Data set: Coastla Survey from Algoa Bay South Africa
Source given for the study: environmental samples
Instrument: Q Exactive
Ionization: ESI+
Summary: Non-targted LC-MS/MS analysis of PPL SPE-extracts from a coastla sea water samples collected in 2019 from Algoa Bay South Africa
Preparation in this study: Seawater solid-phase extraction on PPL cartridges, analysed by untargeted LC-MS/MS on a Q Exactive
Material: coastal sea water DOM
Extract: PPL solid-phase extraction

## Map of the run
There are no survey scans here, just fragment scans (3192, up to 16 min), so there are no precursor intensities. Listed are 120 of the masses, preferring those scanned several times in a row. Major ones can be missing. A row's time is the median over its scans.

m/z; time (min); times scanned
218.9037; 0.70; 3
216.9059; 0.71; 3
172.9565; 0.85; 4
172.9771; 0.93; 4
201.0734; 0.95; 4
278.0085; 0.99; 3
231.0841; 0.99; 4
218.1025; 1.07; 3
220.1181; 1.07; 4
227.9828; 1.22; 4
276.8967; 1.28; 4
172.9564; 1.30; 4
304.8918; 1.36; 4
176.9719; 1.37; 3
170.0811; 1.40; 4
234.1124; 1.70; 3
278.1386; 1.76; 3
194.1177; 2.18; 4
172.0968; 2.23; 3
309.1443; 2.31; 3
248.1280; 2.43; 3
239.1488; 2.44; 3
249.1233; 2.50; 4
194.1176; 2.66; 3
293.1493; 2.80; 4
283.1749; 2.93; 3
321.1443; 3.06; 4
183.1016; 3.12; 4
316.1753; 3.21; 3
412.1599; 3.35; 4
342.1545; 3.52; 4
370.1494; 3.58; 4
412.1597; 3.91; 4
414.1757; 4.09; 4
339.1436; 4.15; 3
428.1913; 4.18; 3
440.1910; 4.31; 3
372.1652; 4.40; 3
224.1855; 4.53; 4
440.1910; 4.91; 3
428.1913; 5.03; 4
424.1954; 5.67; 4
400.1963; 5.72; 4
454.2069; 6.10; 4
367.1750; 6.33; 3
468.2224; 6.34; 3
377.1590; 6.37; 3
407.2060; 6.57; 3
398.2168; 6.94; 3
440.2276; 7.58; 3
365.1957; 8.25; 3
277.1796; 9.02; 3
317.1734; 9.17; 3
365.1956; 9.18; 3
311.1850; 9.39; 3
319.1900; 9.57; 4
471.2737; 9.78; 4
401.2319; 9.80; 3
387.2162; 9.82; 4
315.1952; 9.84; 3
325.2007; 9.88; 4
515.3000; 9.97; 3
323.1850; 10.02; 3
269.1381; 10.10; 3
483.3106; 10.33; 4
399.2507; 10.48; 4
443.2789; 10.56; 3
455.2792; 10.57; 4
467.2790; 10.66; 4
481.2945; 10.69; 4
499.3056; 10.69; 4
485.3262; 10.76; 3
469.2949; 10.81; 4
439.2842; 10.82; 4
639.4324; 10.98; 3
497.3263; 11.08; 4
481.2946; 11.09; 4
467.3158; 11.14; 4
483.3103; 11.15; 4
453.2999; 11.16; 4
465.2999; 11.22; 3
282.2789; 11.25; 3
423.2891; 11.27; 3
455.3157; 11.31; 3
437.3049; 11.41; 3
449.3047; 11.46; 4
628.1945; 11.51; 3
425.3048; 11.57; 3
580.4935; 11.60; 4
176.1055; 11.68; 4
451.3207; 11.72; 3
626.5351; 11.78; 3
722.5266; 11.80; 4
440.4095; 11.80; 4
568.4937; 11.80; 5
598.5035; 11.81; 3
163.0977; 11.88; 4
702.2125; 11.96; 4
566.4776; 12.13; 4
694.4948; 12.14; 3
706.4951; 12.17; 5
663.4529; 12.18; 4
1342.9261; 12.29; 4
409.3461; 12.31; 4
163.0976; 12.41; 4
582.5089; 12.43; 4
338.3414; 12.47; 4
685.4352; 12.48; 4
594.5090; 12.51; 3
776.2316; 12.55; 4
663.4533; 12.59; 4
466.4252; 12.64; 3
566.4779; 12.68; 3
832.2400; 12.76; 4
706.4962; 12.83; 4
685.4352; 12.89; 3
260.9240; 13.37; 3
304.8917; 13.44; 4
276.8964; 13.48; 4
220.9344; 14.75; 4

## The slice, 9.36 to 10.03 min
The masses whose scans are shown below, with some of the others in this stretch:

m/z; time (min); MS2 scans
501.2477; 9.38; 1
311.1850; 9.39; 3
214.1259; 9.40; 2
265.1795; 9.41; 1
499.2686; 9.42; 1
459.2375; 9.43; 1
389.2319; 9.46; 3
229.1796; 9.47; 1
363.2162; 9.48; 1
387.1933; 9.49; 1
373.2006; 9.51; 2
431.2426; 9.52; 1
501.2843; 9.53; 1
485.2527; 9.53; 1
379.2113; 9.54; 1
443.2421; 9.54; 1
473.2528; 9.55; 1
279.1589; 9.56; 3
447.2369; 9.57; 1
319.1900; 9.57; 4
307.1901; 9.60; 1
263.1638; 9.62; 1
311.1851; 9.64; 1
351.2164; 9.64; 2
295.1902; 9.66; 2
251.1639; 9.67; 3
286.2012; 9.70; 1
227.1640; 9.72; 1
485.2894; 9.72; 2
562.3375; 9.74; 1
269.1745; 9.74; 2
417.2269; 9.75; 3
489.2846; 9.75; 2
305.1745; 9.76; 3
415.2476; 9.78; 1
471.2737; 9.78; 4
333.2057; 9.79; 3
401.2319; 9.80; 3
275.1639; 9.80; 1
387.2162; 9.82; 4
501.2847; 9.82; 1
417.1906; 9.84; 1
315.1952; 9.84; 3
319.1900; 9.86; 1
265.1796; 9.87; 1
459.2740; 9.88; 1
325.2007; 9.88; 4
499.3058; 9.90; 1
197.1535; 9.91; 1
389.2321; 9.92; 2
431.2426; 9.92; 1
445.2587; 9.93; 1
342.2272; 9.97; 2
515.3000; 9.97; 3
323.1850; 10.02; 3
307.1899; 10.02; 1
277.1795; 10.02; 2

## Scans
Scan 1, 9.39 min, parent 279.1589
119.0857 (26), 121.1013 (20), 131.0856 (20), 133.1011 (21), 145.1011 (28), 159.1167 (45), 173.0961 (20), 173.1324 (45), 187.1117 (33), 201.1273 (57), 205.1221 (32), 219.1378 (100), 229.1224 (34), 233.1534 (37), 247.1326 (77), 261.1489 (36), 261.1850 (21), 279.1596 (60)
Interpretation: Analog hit: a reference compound | CC(C(=O)O)=C1CCC2(C)CCC(=O)C(C)C2C1=O | [M+H]+ | delta +14.0157 | +CH2. So [M+H]+ of C16H22O4. Treat the relationship as a lead only.
Peak assignments:
119.0857: C9H11+
131.0856: C10H11+
173.1324: C13H17+
201.1273: C14H17O+ loss of C2H6O3
205.1221: C13H17O2+ loss of C3H6O2
219.1378: C14H19O2+ loss of C2H4O2
229.1224: C15H17O2+
233.1534: C15H21O2+ loss of CH2O2
247.1326: C15H19O3+ loss of CH4O
261.1489: C16H21O3+ loss of H2O
279.1596: C16H23O4+ (precursor)

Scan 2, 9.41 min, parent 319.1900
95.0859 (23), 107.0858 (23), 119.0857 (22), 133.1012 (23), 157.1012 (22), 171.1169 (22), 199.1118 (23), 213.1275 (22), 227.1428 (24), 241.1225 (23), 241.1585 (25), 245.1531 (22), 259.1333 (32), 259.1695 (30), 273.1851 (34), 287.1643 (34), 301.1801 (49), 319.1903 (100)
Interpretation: Composition C19H27O4+; not identified further.
Peak assignments:
95.0859: C7H11+
107.0858: C8H11+
119.0857: C9H11+
171.1169: C13H15+
199.1118: C14H15O+
213.1275: C15H17O+
227.1428: C16H19O+ loss of C3H8O3
241.1225: C16H17O2+
241.1585: C17H21O+ loss of C2H6O3
245.1531: C16H21O2+ loss of C3H6O2
259.1333: C16H19O3+ loss of C3H8O
259.1695: C17H23O2+ loss of C2H4O2
273.1851: C18H25O2+ loss of CH2O2
287.1643: C18H23O3+ loss of CH4O
301.1801: C19H25O3+ loss of H2O
319.1903: C19H27O4+ (precursor)

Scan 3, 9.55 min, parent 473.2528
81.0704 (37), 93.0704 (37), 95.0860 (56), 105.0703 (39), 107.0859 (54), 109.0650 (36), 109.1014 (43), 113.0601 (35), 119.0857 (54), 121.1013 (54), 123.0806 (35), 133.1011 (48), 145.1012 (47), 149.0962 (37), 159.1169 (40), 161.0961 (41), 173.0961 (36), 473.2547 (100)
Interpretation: Composition C27H37O7+; not identified further.
Peak assignments:
81.0704: C6H9+
93.0704: C7H9+
95.0860: C7H11+
105.0703: C8H9+
107.0859: C8H11+
109.0650: C7H9O+
109.1014: C8H13+
113.0601: C6H9O2+
119.0857: C9H11+
473.2547: C27H37O7+ (precursor)

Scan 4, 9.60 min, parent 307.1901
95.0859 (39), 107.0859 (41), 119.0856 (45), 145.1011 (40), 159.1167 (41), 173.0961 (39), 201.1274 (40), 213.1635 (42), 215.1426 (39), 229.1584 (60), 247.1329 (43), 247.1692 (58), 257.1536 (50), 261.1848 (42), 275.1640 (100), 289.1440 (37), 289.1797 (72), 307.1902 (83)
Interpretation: Composition C18H27O4+; not identified further.
Peak assignments:
95.0859: C7H11+
107.0859: C8H11+
119.0856: C9H11+
201.1274: C14H17O+
213.1635: C16H21+ loss of C2H6O4
215.1426: C15H19O+ loss of C3H8O3
229.1584: C16H21O+ loss of C2H6O3
247.1329: C15H19O3+ loss of C3H8O
247.1692: C16H23O2+ loss of C2H4O2
257.1536: C17H21O2+
261.1848: C17H25O2+ loss of CH2O2
275.1640: C17H23O3+ loss of CH4O
289.1797: C18H25O3+ loss of H2O
307.1902: C18H27O4+ (precursor)

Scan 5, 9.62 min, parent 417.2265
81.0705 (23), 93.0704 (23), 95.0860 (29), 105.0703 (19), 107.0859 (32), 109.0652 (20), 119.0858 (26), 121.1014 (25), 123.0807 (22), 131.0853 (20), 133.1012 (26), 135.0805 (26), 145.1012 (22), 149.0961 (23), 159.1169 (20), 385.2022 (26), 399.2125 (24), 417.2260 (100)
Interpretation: Composition C24H33O6+; not identified further.
Peak assignments:
81.0705: C6H9+
93.0704: C7H9+
95.0860: C7H11+
105.0703: C8H9+
107.0859: C8H11+
109.0652: C7H9O+
119.0858: C9H11+
131.0853: C10H11+
417.2260: C24H33O6+ (precursor)

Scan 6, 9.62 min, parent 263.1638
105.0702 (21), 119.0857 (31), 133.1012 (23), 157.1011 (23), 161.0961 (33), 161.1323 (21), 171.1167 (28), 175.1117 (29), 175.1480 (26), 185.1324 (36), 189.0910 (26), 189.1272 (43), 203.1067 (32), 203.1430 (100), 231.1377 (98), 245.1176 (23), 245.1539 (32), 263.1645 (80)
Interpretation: Level 3: related to the [M+H]+ ion of parthenolide, C=C1C(=O)OC2C1CCC(C)=CCCC1(C)OC21, with +CH2 (+14.0157 Da). Ion C16H23O3+, neutral C16H22O3. Suggests one more CH2 (methylated form or homolog). The link is tentative.
Peak assignments:
105.0702: C8H9+
119.0857: C9H11+
161.1323: C12H17+
171.1167: C13H15+ loss of C3H8O3
175.1480: C13H19+ loss of C3H4O3
185.1324: C14H17+ loss of C2H6O3
189.0910: C12H13O2+ loss of C4H10O
189.1272: C13H17O+ loss of C3H6O2
203.1067: C13H15O2+ loss of C3H8O
203.1430: C14H19O+ loss of C2H4O2
231.1377: C15H19O2+ loss of CH4O
245.1539: C16H21O2+ loss of H2O
263.1645: C16H23O3+ (precursor)

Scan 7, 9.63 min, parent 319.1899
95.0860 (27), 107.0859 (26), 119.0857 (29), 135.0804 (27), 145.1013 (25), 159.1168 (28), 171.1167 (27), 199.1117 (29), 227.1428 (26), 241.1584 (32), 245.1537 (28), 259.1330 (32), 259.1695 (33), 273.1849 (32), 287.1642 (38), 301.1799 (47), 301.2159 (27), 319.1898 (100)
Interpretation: Composition C19H27O4+; not identified further.
Peak assignments:
95.0860: C7H11+
107.0859: C8H11+
119.0857: C9H11+
171.1167: C13H15+
199.1117: C14H15O+
227.1428: C16H19O+ loss of C3H8O3
241.1584: C17H21O+ loss of C2H6O3
245.1537: C16H21O2+ loss of C3H6O2
259.1330: C16H19O3+ loss of C3H8O
259.1695: C17H23O2+ loss of C2H4O2
273.1849: C18H25O2+ loss of CH2O2
287.1642: C18H23O3+ loss of CH4O
301.1799: C19H25O3+ loss of H2O
319.1898: C19H27O4+ (precursor)

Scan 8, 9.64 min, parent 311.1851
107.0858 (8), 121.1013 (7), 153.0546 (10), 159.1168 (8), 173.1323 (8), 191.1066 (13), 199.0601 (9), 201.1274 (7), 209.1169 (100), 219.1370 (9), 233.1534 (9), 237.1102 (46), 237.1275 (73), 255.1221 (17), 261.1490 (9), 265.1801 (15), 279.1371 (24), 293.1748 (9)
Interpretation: Best ion formula, uncertain: C17H27O5+.
Peak assignments:
107.0858: C8H11+
153.0546: C8H9O3+
173.1323: C13H17+
191.1066: C12H15O2+
199.0601: C9H11O5+
201.1274: C14H17O+
209.1169: C12H17O3+
219.1370: C14H19O2+ loss of C3H8O3
233.1534: C15H21O2+ loss of C2H6O3
255.1221: C13H19O5+ loss of C4H8
261.1490: C16H21O3+
265.1801: C16H25O3+ loss of CH2O2
293.1748: C17H25O4+ loss of H2O

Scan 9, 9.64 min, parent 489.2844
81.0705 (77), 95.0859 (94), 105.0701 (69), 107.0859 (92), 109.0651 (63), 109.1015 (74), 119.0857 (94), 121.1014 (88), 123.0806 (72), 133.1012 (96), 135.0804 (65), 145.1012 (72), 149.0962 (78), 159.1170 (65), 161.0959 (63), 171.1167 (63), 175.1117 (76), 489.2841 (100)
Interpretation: Composition C28H41O7+; not identified further.
Peak assignments:
81.0705: C6H9+
95.0859: C7H11+
105.0701: C8H9+
107.0859: C8H11+
109.0651: C7H9O+
109.1015: C8H13+
119.0857: C9H11+
171.1167: C13H15+
489.2841: C28H41O7+ (precursor)

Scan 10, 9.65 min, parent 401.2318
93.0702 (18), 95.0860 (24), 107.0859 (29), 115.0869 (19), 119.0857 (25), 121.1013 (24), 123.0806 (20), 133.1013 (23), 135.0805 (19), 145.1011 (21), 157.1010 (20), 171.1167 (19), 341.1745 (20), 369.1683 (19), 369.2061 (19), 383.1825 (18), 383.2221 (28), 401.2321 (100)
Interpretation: Composition C24H33O5+; not identified further.
Peak assignments:
93.0702: C7H9+
95.0860: C7H11+
107.0859: C8H11+
119.0857: C9H11+
171.1167: C13H15+
341.1745: C21H25O4+ loss of C3H8O
369.2061: C23H29O4+ loss of CH4O
383.2221: C24H31O4+ loss of H2O
401.2321: C24H33O5+ (precursor)

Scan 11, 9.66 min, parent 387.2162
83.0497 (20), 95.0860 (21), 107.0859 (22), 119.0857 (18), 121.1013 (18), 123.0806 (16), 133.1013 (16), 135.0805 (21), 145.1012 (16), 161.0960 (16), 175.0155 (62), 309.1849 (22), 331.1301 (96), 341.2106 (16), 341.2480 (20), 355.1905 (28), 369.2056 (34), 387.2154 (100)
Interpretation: Best ion formula, uncertain: C23H31O5+.
Peak assignments:
83.0497: C5H7O+
95.0860: C7H11+
107.0859: C8H11+
119.0857: C9H11+
309.1849: C21H25O2+ loss of C2H6O3
341.2106: C22H29O3+ loss of CH2O2
355.1905: C22H27O4+ loss of CH4O
369.2056: C23H29O4+ loss of H2O
387.2154: C23H31O5+ (precursor)

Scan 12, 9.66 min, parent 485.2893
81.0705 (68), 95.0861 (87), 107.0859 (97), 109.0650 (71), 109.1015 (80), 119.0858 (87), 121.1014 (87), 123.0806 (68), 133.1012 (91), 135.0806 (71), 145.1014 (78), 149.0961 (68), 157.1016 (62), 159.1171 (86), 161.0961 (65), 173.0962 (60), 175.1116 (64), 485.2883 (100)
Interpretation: Composition C29H41O6+; not identified further.
Peak assignments:
81.0705: C6H9+
95.0861: C7H11+
107.0859: C8H11+
109.0650: C7H9O+
109.1015: C8H13+
119.0858: C9H11+
485.2883: C29H41O6+ (precursor)

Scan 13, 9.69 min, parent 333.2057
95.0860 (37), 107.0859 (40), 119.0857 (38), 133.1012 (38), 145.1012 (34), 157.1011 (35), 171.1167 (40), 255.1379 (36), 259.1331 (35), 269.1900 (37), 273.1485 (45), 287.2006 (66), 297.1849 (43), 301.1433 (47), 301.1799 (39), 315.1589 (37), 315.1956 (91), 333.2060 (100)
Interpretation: Likely formula C20H28O4 ([M+H]+, ion C20H29O4+).
Peak assignments:
95.0860: C7H11+
107.0859: C8H11+
119.0857: C9H11+
171.1167: C13H15+
255.1379: C17H19O2+
259.1331: C16H19O3+ loss of C4H10O
269.1900: C19H25O+ loss of CH2O2 + H2O
273.1485: C17H21O3+ loss of C3H8O
287.2006: C19H27O2+ loss of CH2O2
297.1849: C20H25O2+ loss of 2 H2O
301.1799: C19H25O3+ loss of CH4O
315.1956: C20H27O3+ loss of H2O
333.2060: C20H29O4+ (precursor)

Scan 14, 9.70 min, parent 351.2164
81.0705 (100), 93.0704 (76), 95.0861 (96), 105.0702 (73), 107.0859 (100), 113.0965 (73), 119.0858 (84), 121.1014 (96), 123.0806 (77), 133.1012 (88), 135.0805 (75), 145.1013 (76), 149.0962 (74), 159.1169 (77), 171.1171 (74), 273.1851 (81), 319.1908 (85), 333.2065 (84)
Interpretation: Likely formula C20H30O5 ([M+H]+, ion C20H31O5+).
Peak assignments:
81.0705: C6H9+
93.0704: C7H9+
95.0861: C7H11+
105.0702: C8H9+
107.0859: C8H11+
113.0965: C7H13O+
119.0858: C9H11+
171.1171: C13H15+
273.1851: C18H25O2+ loss of C2H6O3
319.1908: C19H27O4+ loss of CH4O
333.2065: C20H29O4+ loss of H2O

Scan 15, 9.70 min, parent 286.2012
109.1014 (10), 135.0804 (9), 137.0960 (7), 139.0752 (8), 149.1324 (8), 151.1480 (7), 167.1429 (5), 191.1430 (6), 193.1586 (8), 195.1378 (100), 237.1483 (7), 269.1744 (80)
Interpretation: Composition C15H28NO4+; not identified further.
Peak assignments:
109.1014: C8H13+
137.0960: C9H13O+
139.0752: C8H11O2+
149.1324: C11H17+
151.1480: C11H19+
167.1429: C11H19O+
191.1430: C13H19O+
193.1586: C13H21O+ loss of C2H7NO3
195.1378: C12H19O2+ loss of C3H9NO2
237.1483: C14H21O3+
269.1744: C15H25O4+ loss of NH3

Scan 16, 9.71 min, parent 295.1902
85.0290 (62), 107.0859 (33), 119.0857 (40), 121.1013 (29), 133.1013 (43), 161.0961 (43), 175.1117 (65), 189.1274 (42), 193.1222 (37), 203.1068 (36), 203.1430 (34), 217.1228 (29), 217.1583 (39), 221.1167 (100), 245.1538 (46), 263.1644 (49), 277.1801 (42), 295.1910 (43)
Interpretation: Composition C17H27O4+; not identified further. This scan alone may not settle the call.
Peak assignments:
85.0290: C4H5O2+
107.0859: C8H11+
119.0857: C9H11+
189.1274: C13H17O+
193.1222: C12H17O2+
203.1430: C14H19O+ loss of C3H8O3
217.1228: C14H17O2+
217.1583: C15H21O+ loss of C2H6O3
221.1167: C13H17O3+ loss of C4H10O
245.1538: C16H21O2+
263.1644: C16H23O3+ loss of CH4O
277.1801: C17H25O3+ loss of H2O
295.1910: C17H27O4+ (precursor)

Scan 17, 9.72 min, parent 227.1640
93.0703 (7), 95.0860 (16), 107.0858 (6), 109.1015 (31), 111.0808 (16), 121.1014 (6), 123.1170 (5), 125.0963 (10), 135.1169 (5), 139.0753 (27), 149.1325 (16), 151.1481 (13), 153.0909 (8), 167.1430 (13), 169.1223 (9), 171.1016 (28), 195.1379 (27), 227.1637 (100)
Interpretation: Composition C13H23O3+; not identified further.
Peak assignments:
93.0703: C7H9+
95.0860: C7H11+
107.0858: C8H11+
109.1015: C8H13+
111.0808: C7H11O+
123.1170: C9H15+
125.0963: C8H13O+
135.1169: C10H15+ loss of C3H8O3
139.0753: C8H11O2+ loss of C5H12O
149.1325: C11H17+ loss of C2H6O3
151.1481: C11H19+ loss of C2H4O3
153.0909: C9H13O2+ loss of C4H10O
167.1430: C11H19O+ loss of C2H4O2
169.1223: C10H17O2+ loss of C3H6O
171.1016: C9H15O3+ loss of C4H8
195.1379: C12H19O2+ loss of CH4O
227.1637: C13H23O3+ (precursor)

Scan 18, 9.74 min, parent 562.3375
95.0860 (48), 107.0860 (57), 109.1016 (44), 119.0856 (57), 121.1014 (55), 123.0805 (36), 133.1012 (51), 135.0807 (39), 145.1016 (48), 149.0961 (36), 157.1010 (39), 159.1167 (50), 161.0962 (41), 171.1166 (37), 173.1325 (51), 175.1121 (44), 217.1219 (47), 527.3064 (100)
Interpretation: Low-mass fragments fit 173.1325 C13H17+, 171.1166 C13H15+, 119.0856 C9H11+, 109.1016 C8H13+, 107.0860 C8H11+, 95.0860 C7H11+.

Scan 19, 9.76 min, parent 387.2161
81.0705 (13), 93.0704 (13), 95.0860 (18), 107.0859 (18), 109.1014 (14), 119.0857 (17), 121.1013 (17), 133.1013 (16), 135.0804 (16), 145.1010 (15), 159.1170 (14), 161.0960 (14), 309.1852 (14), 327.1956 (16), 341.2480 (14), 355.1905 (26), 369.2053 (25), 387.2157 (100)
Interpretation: Composition C23H31O5+; not identified further.
Peak assignments:
81.0705: C6H9+
93.0704: C7H9+
95.0860: C7H11+
107.0859: C8H11+
109.1014: C8H13+
119.0857: C9H11+
309.1852: C21H25O2+ loss of C2H6O3
327.1956: C21H27O3+ loss of C2H4O2
355.1905: C22H27O4+ loss of CH4O
369.2053: C23H29O4+ loss of H2O
387.2157: C23H31O5+ (precursor)

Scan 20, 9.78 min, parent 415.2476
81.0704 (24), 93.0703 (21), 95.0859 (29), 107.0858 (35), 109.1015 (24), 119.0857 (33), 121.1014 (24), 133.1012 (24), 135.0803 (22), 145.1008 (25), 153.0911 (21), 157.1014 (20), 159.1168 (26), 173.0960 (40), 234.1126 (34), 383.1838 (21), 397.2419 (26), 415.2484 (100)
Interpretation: Composition C25H35O5+; not identified further.
Peak assignments:
81.0704: C6H9+
93.0703: C7H9+
95.0859: C7H11+
107.0858: C8H11+
109.1015: C8H13+
119.0857: C9H11+
153.0911: C9H13O2+
415.2484: C25H35O5+ (precursor)

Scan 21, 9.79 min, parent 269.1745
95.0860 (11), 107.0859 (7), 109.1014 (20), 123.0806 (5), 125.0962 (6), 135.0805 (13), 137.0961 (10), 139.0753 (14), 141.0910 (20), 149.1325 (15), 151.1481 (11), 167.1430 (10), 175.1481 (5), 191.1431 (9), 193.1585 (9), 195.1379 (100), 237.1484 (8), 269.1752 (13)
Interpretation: Likely formula C15H24O4 ([M+H]+, ion C15H25O4+).
Peak assignments:
95.0860: C7H11+
107.0859: C8H11+
109.1014: C8H13+
125.0962: C8H13O+
137.0961: C9H13O+
139.0753: C8H11O2+
141.0910: C8H13O2+
149.1325: C11H17+
151.1481: C11H19+
167.1430: C11H19O+
175.1481: C13H19+ loss of C2H6O4
191.1431: C13H19O+ loss of C2H6O3
193.1585: C13H21O+ loss of C2H4O3
195.1379: C12H19O2+ loss of C3H6O2
237.1484: C14H21O3+ loss of CH4O
269.1752: C15H25O4+ (precursor)

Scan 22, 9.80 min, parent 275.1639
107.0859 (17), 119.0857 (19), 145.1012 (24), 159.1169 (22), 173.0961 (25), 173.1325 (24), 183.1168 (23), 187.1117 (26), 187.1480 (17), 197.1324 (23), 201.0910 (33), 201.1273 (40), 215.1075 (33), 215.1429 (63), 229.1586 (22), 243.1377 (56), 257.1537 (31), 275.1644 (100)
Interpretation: Composition C17H23O3+; not identified further.
Peak assignments:
107.0859: C8H11+
119.0857: C9H11+
173.1325: C13H17+
183.1168: C14H15+ loss of C3H8O3
187.1480: C14H19+ loss of C3H4O3
197.1324: C15H17+ loss of C2H6O3
201.0910: C13H13O2+ loss of C4H10O
201.1273: C14H17O+ loss of C3H6O2
215.1075: C14H15O2+ loss of C3H8O
215.1429: C15H19O+ loss of C2H4O2
229.1586: C16H21O+ loss of CH2O2
243.1377: C16H19O2+ loss of CH4O
257.1537: C17H21O2+ loss of H2O
275.1644: C17H23O3+ (precursor)

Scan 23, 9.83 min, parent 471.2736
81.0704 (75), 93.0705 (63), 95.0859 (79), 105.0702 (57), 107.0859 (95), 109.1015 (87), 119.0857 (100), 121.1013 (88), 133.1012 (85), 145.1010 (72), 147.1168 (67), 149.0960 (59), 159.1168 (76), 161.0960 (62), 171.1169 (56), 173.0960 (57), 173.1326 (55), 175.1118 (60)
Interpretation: Composition C28H39O6+; not identified further.
Peak assignments:
81.0704: C6H9+
93.0705: C7H9+
95.0859: C7H11+
105.0702: C8H9+
107.0859: C8H11+
109.1015: C8H13+
119.0857: C9H11+
147.1168: C11H15+
171.1169: C13H15+
173.1326: C13H17+

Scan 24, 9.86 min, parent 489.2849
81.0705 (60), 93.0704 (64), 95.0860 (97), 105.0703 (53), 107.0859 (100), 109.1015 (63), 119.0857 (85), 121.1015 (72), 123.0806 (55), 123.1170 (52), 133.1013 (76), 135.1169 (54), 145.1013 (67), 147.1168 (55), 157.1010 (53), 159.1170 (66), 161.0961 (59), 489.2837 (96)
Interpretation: Composition C28H41O7+; not identified further.
Peak assignments:
81.0705: C6H9+
93.0704: C7H9+
95.0860: C7H11+
105.0703: C8H9+
107.0859: C8H11+
109.1015: C8H13+
119.0857: C9H11+
123.1170: C9H15+
135.1169: C10H15+
147.1168: C11H15+
489.2837: C28H41O7+ (precursor)

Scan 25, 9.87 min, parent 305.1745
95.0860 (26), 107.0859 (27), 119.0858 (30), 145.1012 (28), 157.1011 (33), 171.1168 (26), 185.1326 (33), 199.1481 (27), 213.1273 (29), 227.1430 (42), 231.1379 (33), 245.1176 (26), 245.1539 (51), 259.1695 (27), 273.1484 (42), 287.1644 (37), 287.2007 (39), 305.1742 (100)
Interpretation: Composition C18H25O4+; not identified further.
Peak assignments:
95.0860: C7H11+
107.0859: C8H11+
119.0858: C9H11+
171.1168: C13H15+
185.1326: C14H17+
199.1481: C15H19+
213.1273: C15H17O+ loss of C3H8O3
227.1430: C16H19O+ loss of C2H6O3
231.1379: C15H19O2+ loss of C3H6O2
245.1176: C15H17O3+ loss of C3H8O
245.1539: C16H21O2+ loss of C2H4O2
259.1695: C17H23O2+ loss of CH2O2
273.1484: C17H21O3+ loss of CH4O
287.1644: C18H23O3+ loss of H2O
305.1742: C18H25O4+ (precursor)

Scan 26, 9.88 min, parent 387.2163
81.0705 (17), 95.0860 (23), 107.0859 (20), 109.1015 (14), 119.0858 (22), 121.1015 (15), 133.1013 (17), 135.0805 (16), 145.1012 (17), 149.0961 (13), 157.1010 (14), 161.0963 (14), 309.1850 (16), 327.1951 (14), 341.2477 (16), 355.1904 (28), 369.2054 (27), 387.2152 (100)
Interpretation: Composition C23H31O5+; not identified further.
Peak assignments:
81.0705: C6H9+
95.0860: C7H11+
107.0859: C8H11+
109.1015: C8H13+
119.0858: C9H11+
309.1850: C21H25O2+ loss of C2H6O3
327.1951: C21H27O3+ loss of C2H4O2
355.1904: C22H27O4+ loss of CH4O
369.2054: C23H29O4+ loss of H2O
387.2152: C23H31O5+ (precursor)

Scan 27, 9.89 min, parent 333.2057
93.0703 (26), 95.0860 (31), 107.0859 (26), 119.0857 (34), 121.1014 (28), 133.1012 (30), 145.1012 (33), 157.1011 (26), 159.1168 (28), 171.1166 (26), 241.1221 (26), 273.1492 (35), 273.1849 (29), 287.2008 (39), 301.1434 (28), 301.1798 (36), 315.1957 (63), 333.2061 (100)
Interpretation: Composition C20H29O4+; not identified further.
Peak assignments:
93.0703: C7H9+
95.0860: C7H11+
107.0859: C8H11+
119.0857: C9H11+
171.1166: C13H15+
273.1492: C17H21O3+ loss of C3H8O
273.1849: C18H25O2+ loss of C2H4O2
287.2008: C19H27O2+ loss of CH2O2
301.1798: C19H25O3+ loss of CH4O
315.1957: C20H27O3+ loss of H2O
333.2061: C20H29O4+ (precursor)

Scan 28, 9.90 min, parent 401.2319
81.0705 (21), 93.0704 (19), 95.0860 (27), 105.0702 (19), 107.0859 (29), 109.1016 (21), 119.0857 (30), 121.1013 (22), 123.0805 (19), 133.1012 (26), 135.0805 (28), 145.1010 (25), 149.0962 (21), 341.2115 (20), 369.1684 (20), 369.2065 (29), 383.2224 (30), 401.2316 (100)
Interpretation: Composition C24H33O5+; not identified further.
Peak assignments:
81.0705: C6H9+
93.0704: C7H9+
95.0860: C7H11+
105.0702: C8H9+
107.0859: C8H11+
109.1016: C8H13+
119.0857: C9H11+
341.2115: C22H29O3+ loss of C2H4O2
369.2065: C23H29O4+ loss of CH4O
383.2224: C24H31O4+ loss of H2O
401.2316: C24H33O5+ (precursor)

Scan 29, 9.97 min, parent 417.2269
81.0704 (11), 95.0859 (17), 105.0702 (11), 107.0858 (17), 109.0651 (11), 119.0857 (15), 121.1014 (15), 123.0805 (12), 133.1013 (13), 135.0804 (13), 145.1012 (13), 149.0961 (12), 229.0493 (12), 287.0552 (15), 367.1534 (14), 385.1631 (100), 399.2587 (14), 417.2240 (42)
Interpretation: Likely formula C24H32O6 ([M+H]+, ion C24H33O6+).
Peak assignments:
81.0704: C6H9+
95.0859: C7H11+
105.0702: C8H9+
107.0858: C8H11+
109.0651: C7H9O+
119.0857: C9H11+
229.0493: C13H9O4+
417.2240: C24H33O6+ (precursor)

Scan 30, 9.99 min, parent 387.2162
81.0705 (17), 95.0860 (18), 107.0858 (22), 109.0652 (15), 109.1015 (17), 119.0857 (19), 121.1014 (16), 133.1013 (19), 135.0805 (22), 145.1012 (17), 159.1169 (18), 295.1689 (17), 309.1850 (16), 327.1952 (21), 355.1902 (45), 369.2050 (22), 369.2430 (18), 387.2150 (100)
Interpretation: Composition C23H31O5+; not identified further.
Peak assignments:
81.0705: C6H9+
95.0860: C7H11+
107.0858: C8H11+
109.0652: C7H9O+
109.1015: C8H13+
119.0857: C9H11+
295.1689: C20H23O2+ loss of C3H8O3
309.1850: C21H25O2+ loss of C2H6O3
327.1952: C21H27O3+ loss of C2H4O2
355.1902: C22H27O4+ loss of CH4O
369.2050: C23H29O4+ loss of H2O
387.2150: C23H31O5+ (precursor)

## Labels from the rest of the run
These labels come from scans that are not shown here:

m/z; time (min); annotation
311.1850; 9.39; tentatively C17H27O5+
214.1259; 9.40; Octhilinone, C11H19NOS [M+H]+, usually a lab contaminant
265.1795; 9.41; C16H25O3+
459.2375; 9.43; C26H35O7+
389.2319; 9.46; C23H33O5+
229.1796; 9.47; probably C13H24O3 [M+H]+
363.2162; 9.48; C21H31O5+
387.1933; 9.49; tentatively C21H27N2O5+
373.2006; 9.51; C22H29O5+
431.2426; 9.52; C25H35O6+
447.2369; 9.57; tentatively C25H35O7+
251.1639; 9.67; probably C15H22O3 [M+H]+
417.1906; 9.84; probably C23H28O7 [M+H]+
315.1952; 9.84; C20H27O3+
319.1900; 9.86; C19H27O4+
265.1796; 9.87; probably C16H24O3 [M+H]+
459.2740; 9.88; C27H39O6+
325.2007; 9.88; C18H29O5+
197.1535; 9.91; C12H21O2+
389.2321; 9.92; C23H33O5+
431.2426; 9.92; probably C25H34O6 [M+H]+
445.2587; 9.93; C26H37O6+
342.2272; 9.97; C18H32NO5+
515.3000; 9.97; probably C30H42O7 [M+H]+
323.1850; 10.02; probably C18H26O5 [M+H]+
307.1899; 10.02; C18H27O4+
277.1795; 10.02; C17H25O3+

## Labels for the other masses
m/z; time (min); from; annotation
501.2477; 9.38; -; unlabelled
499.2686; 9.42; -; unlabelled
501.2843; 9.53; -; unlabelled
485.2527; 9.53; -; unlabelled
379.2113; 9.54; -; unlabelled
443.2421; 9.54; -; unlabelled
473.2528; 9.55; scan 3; C27H37O7+
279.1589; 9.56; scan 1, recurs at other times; probably C16H22O4 [M+H]+ (perhaps background, or a peak's tail)
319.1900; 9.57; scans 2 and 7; C19H27O4+
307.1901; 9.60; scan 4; C18H27O4+
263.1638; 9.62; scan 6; probably C16H22O3 [M+H]+
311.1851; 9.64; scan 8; tentatively C17H27O5+
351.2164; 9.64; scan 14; probably C20H30O5 [M+H]+
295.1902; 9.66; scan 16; probably C17H27O4+
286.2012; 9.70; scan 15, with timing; probably [M+NH4]+ of the molecule that gives 269.1745 (C15H24O4)
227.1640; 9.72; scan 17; C13H23O3+
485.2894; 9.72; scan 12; C29H41O6+
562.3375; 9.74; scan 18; unlabelled
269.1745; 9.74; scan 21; probably C15H24O4 [M+H]+
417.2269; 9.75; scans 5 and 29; probably C24H32O6 [M+H]+
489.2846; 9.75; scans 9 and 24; C28H41O7+
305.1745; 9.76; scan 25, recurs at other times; C18H25O4+ (perhaps background, or a peak's tail)
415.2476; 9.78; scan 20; C25H35O5+
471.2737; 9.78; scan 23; C28H39O6+
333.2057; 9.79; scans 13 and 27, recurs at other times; probably C20H28O4 [M+H]+ (perhaps background, or a peak's tail)
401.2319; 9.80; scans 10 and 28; C24H33O5+
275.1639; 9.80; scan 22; C17H23O3+
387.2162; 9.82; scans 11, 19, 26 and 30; tentatively C23H31O5+
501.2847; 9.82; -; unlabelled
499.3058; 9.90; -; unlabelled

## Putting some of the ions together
- At 9.74 min, 2 masses probably come from one molecule, C15H24O4: 269.1745 [M+H]+ and 286.2012 [M+NH4]+.